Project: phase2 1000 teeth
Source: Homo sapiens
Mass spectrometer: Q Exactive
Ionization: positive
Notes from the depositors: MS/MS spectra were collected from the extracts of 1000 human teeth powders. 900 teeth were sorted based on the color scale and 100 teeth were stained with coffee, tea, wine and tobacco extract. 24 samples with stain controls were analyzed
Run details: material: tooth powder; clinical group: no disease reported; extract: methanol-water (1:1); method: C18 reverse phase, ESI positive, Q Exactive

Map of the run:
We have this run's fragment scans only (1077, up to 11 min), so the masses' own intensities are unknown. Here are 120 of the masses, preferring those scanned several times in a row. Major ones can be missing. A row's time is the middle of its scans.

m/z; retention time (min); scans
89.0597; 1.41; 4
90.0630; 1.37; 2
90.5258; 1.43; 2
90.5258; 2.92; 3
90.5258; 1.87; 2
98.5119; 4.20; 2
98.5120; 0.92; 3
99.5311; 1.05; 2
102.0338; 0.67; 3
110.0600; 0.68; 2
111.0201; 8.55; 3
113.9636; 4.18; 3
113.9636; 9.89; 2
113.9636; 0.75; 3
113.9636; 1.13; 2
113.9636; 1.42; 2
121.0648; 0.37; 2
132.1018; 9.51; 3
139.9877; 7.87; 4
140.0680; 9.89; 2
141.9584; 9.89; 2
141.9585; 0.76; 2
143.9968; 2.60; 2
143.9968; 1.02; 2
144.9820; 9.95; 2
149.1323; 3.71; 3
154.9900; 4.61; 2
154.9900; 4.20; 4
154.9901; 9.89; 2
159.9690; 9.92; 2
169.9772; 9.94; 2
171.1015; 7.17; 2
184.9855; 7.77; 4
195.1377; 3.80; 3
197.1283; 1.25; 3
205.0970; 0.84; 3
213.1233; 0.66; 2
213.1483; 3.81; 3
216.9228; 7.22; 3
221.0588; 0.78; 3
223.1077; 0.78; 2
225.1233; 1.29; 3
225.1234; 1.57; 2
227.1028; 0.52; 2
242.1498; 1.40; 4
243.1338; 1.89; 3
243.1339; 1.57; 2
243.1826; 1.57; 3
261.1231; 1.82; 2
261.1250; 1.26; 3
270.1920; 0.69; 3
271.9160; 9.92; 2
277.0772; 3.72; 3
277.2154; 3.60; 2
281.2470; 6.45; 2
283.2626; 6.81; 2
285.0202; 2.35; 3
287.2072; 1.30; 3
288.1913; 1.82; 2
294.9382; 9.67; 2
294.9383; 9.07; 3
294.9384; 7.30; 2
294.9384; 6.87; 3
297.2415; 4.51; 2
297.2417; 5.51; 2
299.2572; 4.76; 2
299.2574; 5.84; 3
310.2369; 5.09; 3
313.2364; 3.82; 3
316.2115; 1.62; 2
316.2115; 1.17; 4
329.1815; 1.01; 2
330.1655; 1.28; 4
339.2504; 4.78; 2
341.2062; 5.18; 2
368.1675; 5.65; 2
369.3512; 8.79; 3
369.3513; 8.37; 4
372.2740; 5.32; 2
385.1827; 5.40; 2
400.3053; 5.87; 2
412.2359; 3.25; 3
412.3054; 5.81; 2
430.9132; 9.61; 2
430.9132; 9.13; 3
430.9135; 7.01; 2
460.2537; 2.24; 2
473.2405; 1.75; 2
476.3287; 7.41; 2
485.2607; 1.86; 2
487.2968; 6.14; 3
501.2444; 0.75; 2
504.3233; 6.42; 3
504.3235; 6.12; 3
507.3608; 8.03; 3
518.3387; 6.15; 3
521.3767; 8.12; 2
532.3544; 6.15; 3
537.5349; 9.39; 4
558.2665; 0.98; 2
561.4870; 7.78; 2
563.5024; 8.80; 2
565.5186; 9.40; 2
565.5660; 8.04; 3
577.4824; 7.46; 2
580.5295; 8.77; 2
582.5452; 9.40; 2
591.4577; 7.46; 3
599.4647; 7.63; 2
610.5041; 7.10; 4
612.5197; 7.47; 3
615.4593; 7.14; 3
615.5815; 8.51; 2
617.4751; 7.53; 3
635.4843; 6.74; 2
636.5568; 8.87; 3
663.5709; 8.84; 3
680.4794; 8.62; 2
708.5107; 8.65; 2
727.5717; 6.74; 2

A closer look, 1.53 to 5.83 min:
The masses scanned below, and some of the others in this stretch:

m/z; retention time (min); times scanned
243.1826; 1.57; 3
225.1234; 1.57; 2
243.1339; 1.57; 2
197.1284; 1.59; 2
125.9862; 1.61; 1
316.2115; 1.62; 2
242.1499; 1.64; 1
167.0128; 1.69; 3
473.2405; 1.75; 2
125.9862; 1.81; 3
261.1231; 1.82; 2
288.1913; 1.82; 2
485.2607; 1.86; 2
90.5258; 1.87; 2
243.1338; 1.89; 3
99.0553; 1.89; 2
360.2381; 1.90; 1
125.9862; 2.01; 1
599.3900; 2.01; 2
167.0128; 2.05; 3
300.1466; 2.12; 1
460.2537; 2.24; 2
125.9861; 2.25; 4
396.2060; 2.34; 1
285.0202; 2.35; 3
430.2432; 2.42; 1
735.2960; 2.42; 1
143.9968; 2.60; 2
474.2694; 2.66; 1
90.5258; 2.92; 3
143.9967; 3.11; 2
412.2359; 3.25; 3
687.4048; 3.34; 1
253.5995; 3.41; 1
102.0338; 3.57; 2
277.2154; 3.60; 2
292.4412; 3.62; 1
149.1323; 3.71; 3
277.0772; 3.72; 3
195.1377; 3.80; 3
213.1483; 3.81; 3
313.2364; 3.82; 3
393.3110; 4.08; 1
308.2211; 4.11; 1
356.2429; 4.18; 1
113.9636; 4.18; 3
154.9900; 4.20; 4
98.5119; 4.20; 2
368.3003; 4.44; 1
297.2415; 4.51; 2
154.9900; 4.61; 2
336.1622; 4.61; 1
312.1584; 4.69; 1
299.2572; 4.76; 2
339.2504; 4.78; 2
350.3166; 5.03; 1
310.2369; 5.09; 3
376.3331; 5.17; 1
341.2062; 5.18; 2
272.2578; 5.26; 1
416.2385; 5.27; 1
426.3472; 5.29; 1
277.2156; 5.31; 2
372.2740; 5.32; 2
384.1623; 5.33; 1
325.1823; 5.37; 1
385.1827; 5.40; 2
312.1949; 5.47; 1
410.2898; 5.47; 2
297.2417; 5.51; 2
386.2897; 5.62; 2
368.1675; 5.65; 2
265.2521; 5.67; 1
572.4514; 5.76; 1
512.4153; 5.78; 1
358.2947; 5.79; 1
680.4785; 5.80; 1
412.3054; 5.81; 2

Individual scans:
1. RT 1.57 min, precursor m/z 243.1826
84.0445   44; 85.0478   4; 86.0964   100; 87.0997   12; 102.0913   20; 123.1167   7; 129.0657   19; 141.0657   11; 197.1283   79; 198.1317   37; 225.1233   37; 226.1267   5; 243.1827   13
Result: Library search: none. No formula scored well. Low-mass fragments fit 141.0657 C6H9N2O2+, 129.0657 C5H9N2O2+, 123.1167 C9H15+, 102.0913 C5H12NO+, 86.0964 C5H12N+, 84.0445 C4H6NO+. Often a marker: 86.0964 (leucine or isoleucine immonium), 84.0445 (glutamate or glutamine fragment); isomers are possible.

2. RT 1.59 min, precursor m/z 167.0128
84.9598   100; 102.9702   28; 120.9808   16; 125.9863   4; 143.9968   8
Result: Likely inorganic or metal-containing ion.

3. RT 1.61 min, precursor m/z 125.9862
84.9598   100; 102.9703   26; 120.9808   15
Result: Probably not a sample metabolite as such: calcium adduct ion, CaC3H4NO2+.

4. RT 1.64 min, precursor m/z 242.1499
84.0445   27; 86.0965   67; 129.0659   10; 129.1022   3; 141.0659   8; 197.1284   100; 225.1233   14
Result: Tentatively CC(C)CC1NC(=O)C(CCC(N)=O)NC1=O or a related isomer (C11H19N3O3, [M+H]+). Likely class: Carboxylic acids and derivatives.
Peak assignments:
  84.0445 = C4H6NO+ (C7H14N2O2 lost)
  86.0965 = C5H12N+ (C6H8N2O3 lost)
  129.0659 = C5H9N2O2+ (C6H11NO lost)
  141.0659 = C6H9N2O2+ (C5H11NO lost)
  197.1284 = C10H17N2O2+ (CH3NO lost)
  225.1233 = C11H17N2O3+ (NH3 lost)

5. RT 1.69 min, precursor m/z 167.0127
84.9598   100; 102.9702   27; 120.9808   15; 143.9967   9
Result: Likely inorganic or metal-containing ion.

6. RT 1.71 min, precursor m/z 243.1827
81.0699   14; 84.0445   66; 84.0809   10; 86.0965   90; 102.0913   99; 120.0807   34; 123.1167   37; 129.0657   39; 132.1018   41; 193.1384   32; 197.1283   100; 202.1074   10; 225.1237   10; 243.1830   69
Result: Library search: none. No formula scored well. Low-mass fragments fit 132.1018 C6H14NO2+, 129.0657 C5H9N2O2+, 123.1167 C9H15+, 120.0807 C8H10N+, 102.0913 C5H12NO+, 86.0965 C5H12N+, 84.0809 C5H10N+, 84.0445 C4H6NO+, 81.0699 C6H9+. Often a marker: 120.0807 (phenylalanine immonium), 86.0965 (leucine or isoleucine immonium), 84.0445 (glutamate or glutamine fragment); isomers are possible.

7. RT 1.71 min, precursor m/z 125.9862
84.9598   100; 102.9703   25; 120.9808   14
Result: Probably not a sample metabolite as such: calcium adduct ion, CaC3H4NO2+.

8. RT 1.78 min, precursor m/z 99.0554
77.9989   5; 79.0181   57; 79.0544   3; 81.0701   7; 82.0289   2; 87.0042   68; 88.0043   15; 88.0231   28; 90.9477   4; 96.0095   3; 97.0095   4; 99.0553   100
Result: Ion formula C4H7N2O+; adduct and structure open. A better scan would help confirm this. Much of the strong signal is not assigned to this ion.

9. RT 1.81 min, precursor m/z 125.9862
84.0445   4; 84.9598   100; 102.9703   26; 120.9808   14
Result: Probably not a sample metabolite as such: calcium adduct ion, CaC3H4NO2+.

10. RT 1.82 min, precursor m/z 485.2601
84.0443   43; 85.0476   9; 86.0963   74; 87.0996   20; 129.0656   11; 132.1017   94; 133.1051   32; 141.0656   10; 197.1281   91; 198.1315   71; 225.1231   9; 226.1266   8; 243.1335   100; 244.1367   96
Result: Best ion formula, uncertain: C22H37N4O8+.
Peak assignments:
  84.0443 = C4H6NO+
  86.0963 = C5H12N+
  129.0656 = C5H9N2O2+
  132.1017 = C6H14NO2+
  141.0656 = C6H9N2O2+
  197.1281 = C10H17N2O2+
  225.1231 = C11H17N2O3+
  243.1335 = C11H19N2O4+

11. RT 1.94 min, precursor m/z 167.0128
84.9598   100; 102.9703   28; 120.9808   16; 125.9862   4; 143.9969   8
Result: Likely inorganic or metal-containing ion.

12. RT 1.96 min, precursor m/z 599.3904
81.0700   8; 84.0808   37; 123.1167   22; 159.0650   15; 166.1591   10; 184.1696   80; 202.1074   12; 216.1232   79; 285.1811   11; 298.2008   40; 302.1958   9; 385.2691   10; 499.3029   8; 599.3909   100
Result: Best ion formula, uncertain: C31H55N2O9+.
Peak assignments:
  81.0700 = C6H9+
  84.0808 = C5H10N+
  123.1167 = C9H15+
  159.0650 = C7H11O4+
  166.1591 = C11H20N+
  184.1696 = C11H22NO+
  202.1074 = C9H16NO4+
  216.1232 = C10H18NO4+
  285.1811 = C14H25N2O4+
  298.2008 = C16H28NO4+
  302.1958 = C15H28NO5+
  385.2691 = C20H37N2O5+
  599.3909 = C31H55N2O9+ (precursor)

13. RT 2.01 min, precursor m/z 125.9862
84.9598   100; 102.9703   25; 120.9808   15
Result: Probably not a sample metabolite as such: calcium adduct ion, CaC3H4NO2+.

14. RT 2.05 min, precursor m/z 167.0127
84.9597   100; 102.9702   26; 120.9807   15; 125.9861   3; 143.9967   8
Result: Likely inorganic or metal-containing ion.

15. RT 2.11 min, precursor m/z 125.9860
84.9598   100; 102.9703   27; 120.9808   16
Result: Probably not a sample metabolite as such: calcium adduct ion, CaC3H4NO2+.

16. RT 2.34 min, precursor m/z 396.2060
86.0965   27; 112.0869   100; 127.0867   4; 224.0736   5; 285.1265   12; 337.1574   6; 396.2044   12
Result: Best ion formula, uncertain: C18H30N5O3S+.
Peak assignments:
  86.0965 = C5H12N+
  112.0869 = C5H10N3+
  224.0736 = C11H14NO2S+ (C7H16N4O lost)
  285.1265 = C13H21N2O3S+ (C5H9N3 lost)
  337.1574 = C17H25N2O3S+ (CH5N3 lost)
  396.2044 = C18H30N5O3S+ (precursor)
Structure candidates for C18H29N5O3S [M+H]+, most likely first:
  Cc1cccc(S(=O)(=O)NC(CCCN=C(N)N)C(=O)N2CCCCC2)c1, p=10%
  Cc1ccc(S(=O)(=O)NC(CCCN=C(N)N)C(=O)N2CCCCC2)cc1, p=7%
  something else, p=83%

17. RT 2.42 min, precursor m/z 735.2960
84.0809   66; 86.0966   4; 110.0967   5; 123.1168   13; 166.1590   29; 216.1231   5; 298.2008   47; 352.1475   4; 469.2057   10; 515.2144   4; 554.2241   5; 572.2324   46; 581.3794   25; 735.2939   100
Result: C34H44N6NaO11+; most likely C34H44N6O11 as [M+Na]+. No structure assigned. Likely class: Polypeptides. Another ion of the same compound would help confirm this.
Peak assignments:
  84.0809 = C5H10N+
  86.0966 = C5H12N+
  110.0967 = C7H12N+
  123.1168 = C9H15+
  166.1590 = C11H20N+
  216.1231 = C10H18NO4+
  735.2939 = C34H44N6NaO11+ (precursor)

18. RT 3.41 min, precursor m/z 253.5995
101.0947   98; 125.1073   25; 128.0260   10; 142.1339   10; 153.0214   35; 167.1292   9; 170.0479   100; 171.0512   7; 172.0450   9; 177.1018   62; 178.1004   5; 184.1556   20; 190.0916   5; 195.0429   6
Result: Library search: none. No formula scored well.

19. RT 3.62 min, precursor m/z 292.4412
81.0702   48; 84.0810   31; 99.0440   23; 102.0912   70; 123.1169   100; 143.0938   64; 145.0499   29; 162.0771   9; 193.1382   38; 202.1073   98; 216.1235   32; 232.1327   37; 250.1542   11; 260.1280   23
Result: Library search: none. No formula scored well. Low-mass fragments fit 84.0810 C5H10N+, 81.0702 C6H9+. Often a marker: 84.0810 (lysine or pipecolate immonium); isomers are possible.

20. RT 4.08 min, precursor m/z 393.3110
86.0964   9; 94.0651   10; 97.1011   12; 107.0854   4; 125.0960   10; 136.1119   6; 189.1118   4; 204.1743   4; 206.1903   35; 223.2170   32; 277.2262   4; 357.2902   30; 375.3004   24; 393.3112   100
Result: Ion formula C23H41N2O3+; adduct and structure open.
Peak assignments:
  86.0964 = C5H12N+
  94.0651 = C6H8N+
  97.1011 = C7H13+
  107.0854 = C8H11+
  125.0960 = C8H13O+
  136.1119 = C9H14N+
  204.1743 = C14H22N+ (C9H19NO3 lost)
  206.1903 = C14H24N+ (C9H17NO3 lost)
  223.2170 = C14H27N2+ (C9H14O3 lost)
  277.2262 = C17H29N2O+ (C6H12O2 lost)
  357.2902 = C23H37N2O+ (2 H2O lost)
  375.3004 = C23H39N2O2+ (H2O lost)
  393.3112 = C23H41N2O3+ (precursor)

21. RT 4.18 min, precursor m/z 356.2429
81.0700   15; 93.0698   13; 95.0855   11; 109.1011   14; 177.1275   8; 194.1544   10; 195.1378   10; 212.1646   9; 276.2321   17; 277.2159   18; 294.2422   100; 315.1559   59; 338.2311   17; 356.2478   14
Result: Ion formula C19H34NO5+; adduct and structure open.
Peak assignments:
  81.0700 = C6H9+
  93.0698 = C7H9+
  95.0855 = C7H11+
  109.1011 = C8H13+
  177.1275 = C12H17O+ (C7H17NO4 lost)
  194.1544 = C12H20NO+ (C7H14O4 lost)
  195.1378 = C12H19O2+ (C7H15NO3 lost)
  212.1646 = C12H22NO2+ (C7H12O3 lost)
  276.2321 = C18H30NO+ (CH4O4 lost)
  277.2159 = C18H29O2+ (CH5NO3 lost)
  294.2422 = C18H32NO2+ (CH2O3 lost)
  338.2311 = C19H32NO4+ (H2O lost)

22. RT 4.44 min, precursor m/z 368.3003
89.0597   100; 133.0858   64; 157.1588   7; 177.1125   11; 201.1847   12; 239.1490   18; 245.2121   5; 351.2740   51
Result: [M+NH4]+ of C18H38O6; best candidate, uncertain: 3,6,9,12,15-Pentaoxatricosan-1-ol, CCCCCCCCOCCOCCOCCOCCOCCO.
Peak assignments:
  89.0597 = C4H9O2+
  133.0858 = C6H13O3+
  157.1588 = C10H21O+
  177.1125 = C8H17O4+
  201.1847 = C12H25O2+
  239.1490 = C10H23O6+ (C8H19N lost)
  351.2740 = C18H39O6+ (NH3 lost)
Structure candidates for C18H38O6 [M+NH4]+, most likely first:
  3,6,9,12,15-Pentaoxatricosan-1-ol, CCCCCCCCOCCOCCOCCOCCOCCO, p=70%
  something else, p=30%

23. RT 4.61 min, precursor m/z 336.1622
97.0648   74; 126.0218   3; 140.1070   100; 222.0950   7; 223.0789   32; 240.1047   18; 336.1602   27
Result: C18H26NO3S+; most likely C18H25NO3S as [M+H]+. No structure assigned.
Peak assignments:
  97.0648 = C6H9O+
  140.1070 = C8H14NO+ (C10H12O2S lost)
  222.0950 = C12H16NOS+ (C6H10O2 lost)
  223.0789 = C12H15O2S+ (C6H11NO lost)
  240.1047 = C12H18NO2S+ (C6H8O lost)
  336.1602 = C18H26NO3S+ (precursor)

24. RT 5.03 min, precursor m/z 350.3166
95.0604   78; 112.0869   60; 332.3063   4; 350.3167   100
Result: C21H40N3O+; most likely C21H39N3O as [M+H]+. No structure assigned. Likely class: Fatty Acyls.
Peak assignments:
  95.0604 = C5H7N2+
  112.0869 = C5H10N3+
  332.3063 = C21H38N3+ (H2O lost)
  350.3167 = C21H40N3O+ (precursor)

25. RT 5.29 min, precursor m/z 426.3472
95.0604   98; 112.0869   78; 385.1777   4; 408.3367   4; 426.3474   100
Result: C27H44N3O+; most likely C27H43N3O as [M+H]+. No structure assigned. Likely class: Fatty Acyls.
Peak assignments:
  95.0604 = C5H7N2+
  112.0869 = C5H10N3+
  408.3367 = C27H42N3+ (H2O lost)
  426.3474 = C27H44N3O+ (precursor)

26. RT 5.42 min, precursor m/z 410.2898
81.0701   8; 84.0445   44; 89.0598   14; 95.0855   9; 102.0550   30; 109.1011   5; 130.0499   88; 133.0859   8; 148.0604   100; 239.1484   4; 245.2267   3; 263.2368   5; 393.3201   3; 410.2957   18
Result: C23H40NO5+; most likely C23H39NO5 as [M+H]+. No structure assigned.
Peak assignments:
  81.0701 = C6H9+
  84.0445 = C4H6NO+
  95.0855 = C7H11+
  102.0550 = C4H8NO2+
  109.1011 = C8H13+
  130.0499 = C5H8NO3+
  148.0604 = C5H10NO4+
  263.2368 = C18H31O+ (C5H9NO4 lost)

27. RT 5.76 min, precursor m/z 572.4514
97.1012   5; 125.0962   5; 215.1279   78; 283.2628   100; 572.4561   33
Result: Best ion formula, uncertain: C32H62NO7+.
Peak assignments:
  97.1012 = C7H13+
  125.0962 = C8H13O+
  215.1279 = C11H19O4+
  283.2628 = C18H35O2+
  572.4561 = C32H62NO7+ (precursor)

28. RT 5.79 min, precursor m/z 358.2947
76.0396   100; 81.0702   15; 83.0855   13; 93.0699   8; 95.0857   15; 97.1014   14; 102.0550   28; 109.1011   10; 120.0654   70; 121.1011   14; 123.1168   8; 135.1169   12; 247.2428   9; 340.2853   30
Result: Ion formula C20H40NO4+; adduct and structure open. Likely class: Carboxylic acids and derivatives. A better scan would help confirm this.
Peak assignments:
  76.0396 = C2H6NO2+
  81.0702 = C6H9+
  83.0855 = C6H11+
  93.0699 = C7H9+
  95.0857 = C7H11+
  97.1014 = C7H13+
  102.0550 = C4H8NO2+
  109.1011 = C8H13+
  120.0654 = C4H10NO3+
  121.1011 = C9H13+
  123.1168 = C9H15+
  135.1169 = C10H15+
  247.2428 = C18H31+
  340.2853 = C20H38NO3+ (H2O lost)

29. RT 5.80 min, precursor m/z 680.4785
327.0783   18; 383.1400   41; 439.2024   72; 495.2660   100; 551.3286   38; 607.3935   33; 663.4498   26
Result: [M+NH4]+ of C42H63O4P, probably Tris(2,4-di-tert-butylphenyl)phosphate, CC(C)(C)c1ccc(OP(=O)(Oc2ccc(C(C)(C)C)cc2C(C)(C)C)Oc2ccc(C(C)(C)C)cc2C(C)(C)C)c(C(C)(C)C)c1. Likely class: Organic phosphoric acids and derivatives.
Peak assignments:
  327.0783 = C18H16O4P+
  383.1400 = C22H24O4P+
  439.2024 = C26H32O4P+
  495.2660 = C30H40O4P+ (C12H27N lost)
  551.3286 = C34H48O4P+ (C8H19N lost)
  607.3935 = C38H56O4P+ (C4H11N lost)
Structure candidates for C42H63O4P [M+NH4]+, most likely first:
  Tris(2,4-di-tert-butylphenyl)phosphate, CC(C)(C)c1ccc(OP(=O)(Oc2ccc(C(C)(C)C)cc2C(C)(C)C)Oc2ccc(C(C)(C)C)cc2C(C)(C)C)c(C(C)(C)C)c1, p=83%
  something else, p=17%

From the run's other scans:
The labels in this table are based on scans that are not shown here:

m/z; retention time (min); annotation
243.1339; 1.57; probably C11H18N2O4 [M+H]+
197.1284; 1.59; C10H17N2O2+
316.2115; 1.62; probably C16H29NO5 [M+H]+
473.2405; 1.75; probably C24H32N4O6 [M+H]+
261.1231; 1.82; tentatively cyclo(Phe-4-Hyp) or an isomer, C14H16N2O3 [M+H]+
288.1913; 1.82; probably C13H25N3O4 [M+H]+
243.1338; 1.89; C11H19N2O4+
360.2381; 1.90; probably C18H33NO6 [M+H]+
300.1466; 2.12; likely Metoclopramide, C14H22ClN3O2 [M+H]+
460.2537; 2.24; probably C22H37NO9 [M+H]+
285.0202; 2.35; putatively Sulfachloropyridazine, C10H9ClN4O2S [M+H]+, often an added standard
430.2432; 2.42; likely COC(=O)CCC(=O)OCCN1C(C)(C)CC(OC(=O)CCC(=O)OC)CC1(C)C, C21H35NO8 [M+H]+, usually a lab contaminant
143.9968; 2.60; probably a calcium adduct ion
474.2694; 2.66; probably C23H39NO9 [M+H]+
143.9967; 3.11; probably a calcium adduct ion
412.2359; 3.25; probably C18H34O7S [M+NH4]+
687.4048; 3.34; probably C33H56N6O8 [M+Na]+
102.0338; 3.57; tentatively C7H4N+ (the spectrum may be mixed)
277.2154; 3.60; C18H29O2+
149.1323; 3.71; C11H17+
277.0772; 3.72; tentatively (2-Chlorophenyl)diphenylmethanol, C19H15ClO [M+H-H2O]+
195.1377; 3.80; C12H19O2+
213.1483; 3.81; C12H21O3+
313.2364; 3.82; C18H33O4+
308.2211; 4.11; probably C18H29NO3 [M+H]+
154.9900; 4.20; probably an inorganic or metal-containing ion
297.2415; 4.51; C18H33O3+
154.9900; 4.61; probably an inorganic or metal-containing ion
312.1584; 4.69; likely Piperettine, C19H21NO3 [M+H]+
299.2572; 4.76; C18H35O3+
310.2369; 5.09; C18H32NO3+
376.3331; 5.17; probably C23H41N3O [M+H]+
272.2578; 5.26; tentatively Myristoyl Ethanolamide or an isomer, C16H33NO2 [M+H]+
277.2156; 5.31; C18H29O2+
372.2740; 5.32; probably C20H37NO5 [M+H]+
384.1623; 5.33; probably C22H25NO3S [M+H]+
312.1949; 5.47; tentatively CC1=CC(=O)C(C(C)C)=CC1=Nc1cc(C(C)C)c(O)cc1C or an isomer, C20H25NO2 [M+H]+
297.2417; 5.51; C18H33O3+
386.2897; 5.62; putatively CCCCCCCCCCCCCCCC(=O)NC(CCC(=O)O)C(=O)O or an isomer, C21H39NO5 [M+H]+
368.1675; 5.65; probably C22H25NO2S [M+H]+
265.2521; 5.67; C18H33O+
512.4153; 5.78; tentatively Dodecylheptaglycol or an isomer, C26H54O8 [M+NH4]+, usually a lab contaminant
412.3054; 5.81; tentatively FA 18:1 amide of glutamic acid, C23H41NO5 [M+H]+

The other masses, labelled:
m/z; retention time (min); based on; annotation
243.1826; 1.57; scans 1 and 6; not assigned
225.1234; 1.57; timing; probably [M+H-NH3]+ of the molecule that gives 242.1499 (tentatively CC(C)CC1NC(=O)C(CCC(N)=O)NC1=O or an isomer)
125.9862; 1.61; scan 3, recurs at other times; probably a calcium adduct ion (perhaps background, or a peak's tail)
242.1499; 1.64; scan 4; tentatively CC(C)CC1NC(=O)C(CCC(N)=O)NC1=O or an isomer, C11H19N3O3 [M+H]+
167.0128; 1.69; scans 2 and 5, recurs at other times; probably an inorganic or metal-containing ion (perhaps background, or a peak's tail)
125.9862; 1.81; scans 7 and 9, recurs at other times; probably a calcium adduct ion (perhaps background, or a peak's tail)
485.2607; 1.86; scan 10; tentatively C22H37N4O8+
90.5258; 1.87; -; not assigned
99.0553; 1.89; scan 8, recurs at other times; probably C4H7N2O+ (the spectrum may be mixed) (perhaps background, or a peak's tail)
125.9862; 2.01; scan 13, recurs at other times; probably a calcium adduct ion (perhaps background, or a peak's tail)
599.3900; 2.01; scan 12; tentatively C31H55N2O9+
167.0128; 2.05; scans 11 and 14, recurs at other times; probably an inorganic or metal-containing ion (perhaps background, or a peak's tail)
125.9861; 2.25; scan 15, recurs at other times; probably a calcium adduct ion (perhaps background, or a peak's tail)
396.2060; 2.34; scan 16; tentatively C18H30N5O3S+
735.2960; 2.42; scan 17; probably C34H44N6O11 [M+Na]+
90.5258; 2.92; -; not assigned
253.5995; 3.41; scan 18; not assigned
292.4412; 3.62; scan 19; not assigned
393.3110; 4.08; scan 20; C23H41N2O3+
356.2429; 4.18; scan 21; C19H34NO5+
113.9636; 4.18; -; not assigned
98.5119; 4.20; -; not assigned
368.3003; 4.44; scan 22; tentatively 3,6,9,12,15-Pentaoxatricosan-1-ol, C18H38O6 [M+NH4]+, usually a lab contaminant
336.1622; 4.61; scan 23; probably C18H25NO3S [M+H]+
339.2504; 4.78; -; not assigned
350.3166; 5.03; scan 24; probably C21H39N3O [M+H]+
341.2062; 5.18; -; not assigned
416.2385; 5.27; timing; probably [M+2Na-H]+ of the molecule that gives 372.2740 (C20H37NO5)
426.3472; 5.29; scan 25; probably C27H43N3O [M+H]+
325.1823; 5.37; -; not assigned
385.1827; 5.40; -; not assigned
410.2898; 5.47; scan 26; probably C23H39NO5 [M+H]+
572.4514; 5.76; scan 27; tentatively C32H62NO7+
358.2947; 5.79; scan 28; probably C20H40NO4+
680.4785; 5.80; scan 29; likely Tris(2,4-di-tert-butylphenyl)phosphate, C42H63O4P [M+NH4]+, usually a lab contaminant

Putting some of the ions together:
- At 1.64 min, 2 masses probably come from one molecule, tentatively CC(C)CC1NC(=O)C(CCC(N)=O)NC1=O or an isomer (C11H19N3O3): 242.1499 [M+H]+ and 225.1234 [M+H-NH3]+.
- At 5.32 min, 2 masses probably come from one molecule, C20H37NO5: 372.2740 [M+H]+ and 416.2385 [M+2Na-H]+.